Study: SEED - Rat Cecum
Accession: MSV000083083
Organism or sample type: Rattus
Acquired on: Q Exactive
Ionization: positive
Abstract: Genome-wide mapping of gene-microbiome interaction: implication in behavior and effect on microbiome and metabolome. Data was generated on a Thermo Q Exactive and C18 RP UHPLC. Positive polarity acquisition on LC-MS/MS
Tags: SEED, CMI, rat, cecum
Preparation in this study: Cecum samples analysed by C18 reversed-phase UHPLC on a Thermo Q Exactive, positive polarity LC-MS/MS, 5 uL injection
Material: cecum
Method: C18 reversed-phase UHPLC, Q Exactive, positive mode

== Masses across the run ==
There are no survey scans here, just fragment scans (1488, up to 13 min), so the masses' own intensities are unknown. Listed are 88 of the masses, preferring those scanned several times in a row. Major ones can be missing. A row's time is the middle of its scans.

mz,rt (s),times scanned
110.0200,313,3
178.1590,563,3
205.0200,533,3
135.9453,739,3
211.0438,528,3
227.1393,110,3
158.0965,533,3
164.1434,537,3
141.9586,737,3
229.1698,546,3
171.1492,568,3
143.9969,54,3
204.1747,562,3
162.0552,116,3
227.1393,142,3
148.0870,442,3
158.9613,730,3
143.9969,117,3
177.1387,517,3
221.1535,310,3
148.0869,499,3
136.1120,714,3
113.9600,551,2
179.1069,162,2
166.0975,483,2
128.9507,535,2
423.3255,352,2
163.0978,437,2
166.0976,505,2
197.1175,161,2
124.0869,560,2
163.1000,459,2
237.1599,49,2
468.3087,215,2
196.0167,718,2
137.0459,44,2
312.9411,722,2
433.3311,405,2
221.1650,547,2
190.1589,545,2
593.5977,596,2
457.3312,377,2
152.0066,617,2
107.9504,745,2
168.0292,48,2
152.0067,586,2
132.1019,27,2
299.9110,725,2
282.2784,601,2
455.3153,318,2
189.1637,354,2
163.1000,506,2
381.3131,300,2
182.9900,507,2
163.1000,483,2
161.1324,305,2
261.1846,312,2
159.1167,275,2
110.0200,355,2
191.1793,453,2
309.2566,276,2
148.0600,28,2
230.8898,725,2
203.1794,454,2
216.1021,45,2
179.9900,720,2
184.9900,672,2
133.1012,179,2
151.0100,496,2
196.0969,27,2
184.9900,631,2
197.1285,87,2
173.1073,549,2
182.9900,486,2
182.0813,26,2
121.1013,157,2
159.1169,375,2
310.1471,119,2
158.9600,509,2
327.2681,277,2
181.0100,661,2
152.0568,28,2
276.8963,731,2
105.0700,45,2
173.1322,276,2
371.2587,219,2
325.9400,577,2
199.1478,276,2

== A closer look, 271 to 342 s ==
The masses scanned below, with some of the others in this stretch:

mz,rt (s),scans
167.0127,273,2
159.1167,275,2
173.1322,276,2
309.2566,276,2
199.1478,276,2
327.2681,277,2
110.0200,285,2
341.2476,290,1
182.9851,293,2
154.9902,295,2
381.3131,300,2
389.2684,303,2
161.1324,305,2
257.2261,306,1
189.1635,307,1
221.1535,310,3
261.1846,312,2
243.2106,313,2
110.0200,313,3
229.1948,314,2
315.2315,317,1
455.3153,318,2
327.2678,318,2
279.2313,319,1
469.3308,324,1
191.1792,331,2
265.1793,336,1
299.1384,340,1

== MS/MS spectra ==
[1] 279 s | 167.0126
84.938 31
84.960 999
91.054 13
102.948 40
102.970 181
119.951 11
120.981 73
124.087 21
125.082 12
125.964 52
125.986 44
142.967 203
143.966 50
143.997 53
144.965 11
Reads as inorganic or metal-containing ion. Confidence 0.80.

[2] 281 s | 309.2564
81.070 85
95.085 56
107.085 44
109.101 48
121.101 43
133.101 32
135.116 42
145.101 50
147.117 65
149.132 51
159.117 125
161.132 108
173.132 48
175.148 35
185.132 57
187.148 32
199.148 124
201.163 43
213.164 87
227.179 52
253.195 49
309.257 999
Ion formula probably C23H33+. Another ion of the same compound would help confirm this. Confidence 0.83.
Annotated peaks: 309.257 C23H33+ precursor; 253.195 C19H25+ (C4H8 lost); 227.179 C17H23+ (C6H10 lost); 213.164 C16H21+ (C7H12 lost); 201.163 C15H21+; 199.148 C15H19+; 187.148 C14H19+; 185.132 C14H17+; 175.148 C13H19+; 173.132 C13H17+; 161.132 C12H17+; 159.117 C12H15+; 149.132 C11H17+; 147.117 C11H15+; 145.101 C11H13+; 135.116 C10H15+; 133.101 C10H13+; 121.101 C9H13+; 109.101 C8H13+; 107.085 C8H11+; 95.085 C7H11+; 81.070 C6H9+

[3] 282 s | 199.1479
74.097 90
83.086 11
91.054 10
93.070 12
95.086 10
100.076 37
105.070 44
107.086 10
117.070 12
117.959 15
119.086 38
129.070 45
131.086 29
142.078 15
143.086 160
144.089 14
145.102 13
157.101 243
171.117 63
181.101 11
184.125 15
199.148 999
Ion formula probably C15H19+. Possibly formed in the source. Confidence 0.64.
Annotated peaks: 199.148 C15H19+ precursor; 171.117 C13H15+ (C2H4 lost); 157.101 C12H13+ (C3H6 lost); 145.102 C11H13+ (C4H6 lost); 143.086 C11H11+ (C4H8 lost); 131.086 C10H11+ (C5H8 lost); 129.070 C10H9+ (C5H10 lost); 119.086 C9H11+ (C6H8 lost); 117.070 C9H9+ (C6H10 lost); 107.086 C8H11+ (C7H8 lost); 105.070 C8H9+ (C7H10 lost); 95.086 C7H11+; 93.070 C7H9+; 91.054 C7H7+; 83.086 C6H11+

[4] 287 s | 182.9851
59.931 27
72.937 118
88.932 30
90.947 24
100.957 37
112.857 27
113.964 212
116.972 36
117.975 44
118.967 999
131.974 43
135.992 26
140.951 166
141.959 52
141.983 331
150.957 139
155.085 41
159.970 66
Reads as inorganic or metal-containing ion. Confidence 0.80.

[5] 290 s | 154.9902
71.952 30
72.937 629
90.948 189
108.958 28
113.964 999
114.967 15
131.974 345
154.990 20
Reads as inorganic or metal-containing ion. Confidence 0.80.

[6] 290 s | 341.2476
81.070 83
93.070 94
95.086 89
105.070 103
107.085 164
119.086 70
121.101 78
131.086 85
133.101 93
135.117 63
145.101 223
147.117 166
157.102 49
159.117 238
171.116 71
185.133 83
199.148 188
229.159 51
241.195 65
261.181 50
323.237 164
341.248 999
Ion formula C23H33O2+; adduct and structure open. A better scan would help confirm this. Confidence 0.97.
Annotated peaks: 341.248 C23H33O2+ precursor; 323.237 C23H31O+ (H2O lost); 241.195 C18H25+; 229.159 C16H21O+; 199.148 C15H19+; 185.133 C14H17+; 171.116 C13H15+; 159.117 C12H15+; 157.102 C12H13+; 147.117 C11H15+; 145.101 C11H13+; 135.117 C10H15+; 133.101 C10H13+; 131.086 C10H11+; 121.101 C9H13+; 119.086 C9H11+; 107.085 C8H11+; 105.070 C8H9+; 95.086 C7H11+; 93.070 C7H9+; 81.070 C6H9+

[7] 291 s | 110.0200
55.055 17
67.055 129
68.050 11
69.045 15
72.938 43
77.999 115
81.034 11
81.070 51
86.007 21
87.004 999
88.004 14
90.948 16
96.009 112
Reads as inorganic or metal-containing ion. A better scan would help confirm this. Confidence 0.90.

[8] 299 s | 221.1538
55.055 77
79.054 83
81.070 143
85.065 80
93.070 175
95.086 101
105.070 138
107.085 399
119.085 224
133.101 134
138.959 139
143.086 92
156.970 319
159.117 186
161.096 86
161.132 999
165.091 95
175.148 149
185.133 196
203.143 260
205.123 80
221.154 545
Likely formula C14H20O2 ([M+H]+, ion C14H21O2+). Confidence 0.85.
Annotated peaks: 221.154 C14H21O2+ precursor; 205.123 C13H17O2+ (CH4 lost); 203.143 C14H19O+ (H2O lost); 185.133 C14H17+ (2 H2O lost); 175.148 C13H19+ (CH2O2 lost); 165.091 C10H13O2+ (C4H8 lost); 161.132 C12H17+ (C2H4O2 lost); 161.096 C11H13O+ (C3H8O lost); 159.117 C12H15+ (C2H6O2 lost); 143.086 C11H11+; 133.101 C10H13+ (C4H8O2 lost); 119.085 C9H11+; 107.085 C8H11+; 105.070 C8H9+; 95.086 C7H11+; 93.070 C7H9+; 85.065 C5H9O+; 81.070 C6H9+; 79.054 C6H7+; 55.055 C4H7+

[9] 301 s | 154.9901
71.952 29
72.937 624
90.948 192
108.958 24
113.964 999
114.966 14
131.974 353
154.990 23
Reads as inorganic or metal-containing ion. Confidence 0.80.

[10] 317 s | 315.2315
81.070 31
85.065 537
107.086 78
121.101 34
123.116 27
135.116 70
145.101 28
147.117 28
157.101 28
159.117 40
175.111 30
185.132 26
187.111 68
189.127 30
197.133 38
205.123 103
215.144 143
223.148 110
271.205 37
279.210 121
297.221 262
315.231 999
Ion formula C21H31O2+; adduct and structure open. Confidence 1.00. Likely class: Steroids and steroid derivatives.
Annotated peaks: 315.231 C21H31O2+ precursor; 297.221 C21H29O+ (H2O lost); 279.210 C21H27+ (2 H2O lost); 271.205 C19H27O+ (C2H4O lost); 215.144 C15H19O+; 205.123 C13H17O2+; 197.133 C15H17+; 189.127 C13H17O+; 187.111 C13H15O+; 185.132 C14H17+; 175.111 C12H15O+; 159.117 C12H15+; 157.101 C12H13+; 147.117 C11H15+; 145.101 C11H13+; 135.116 C10H15+; 123.116 C9H15+; 121.101 C9H13+; 107.086 C8H11+; 85.065 C5H9O+; 81.070 C6H9+

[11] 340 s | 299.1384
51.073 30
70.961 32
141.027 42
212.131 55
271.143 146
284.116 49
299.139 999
Reads as metal adduct ion. Confidence 0.61.

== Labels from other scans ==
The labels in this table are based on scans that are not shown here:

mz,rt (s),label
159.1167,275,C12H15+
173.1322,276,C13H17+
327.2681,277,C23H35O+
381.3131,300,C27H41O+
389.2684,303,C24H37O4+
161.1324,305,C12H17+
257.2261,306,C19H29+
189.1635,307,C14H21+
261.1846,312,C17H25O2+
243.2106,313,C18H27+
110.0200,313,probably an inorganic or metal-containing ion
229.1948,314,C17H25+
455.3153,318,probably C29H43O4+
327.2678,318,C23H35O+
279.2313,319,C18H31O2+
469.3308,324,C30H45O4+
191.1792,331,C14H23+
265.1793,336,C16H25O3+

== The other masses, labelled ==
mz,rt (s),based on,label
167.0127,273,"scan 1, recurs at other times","probably an inorganic or metal-containing ion (perhaps background, or a peak's tail)"
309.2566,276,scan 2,tentatively C23H33+
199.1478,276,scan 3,tentatively C15H19+
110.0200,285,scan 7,probably an inorganic or metal-containing ion
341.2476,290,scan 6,probably C23H33O2+
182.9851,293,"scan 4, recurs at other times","probably an inorganic or metal-containing ion (perhaps background, or a peak's tail)"
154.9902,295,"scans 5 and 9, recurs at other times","probably an inorganic or metal-containing ion (perhaps background, or a peak's tail)"
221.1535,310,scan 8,probably C14H20O2 [M+H]+
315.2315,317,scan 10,C21H31O2+
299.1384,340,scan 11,probably a metal adduct ion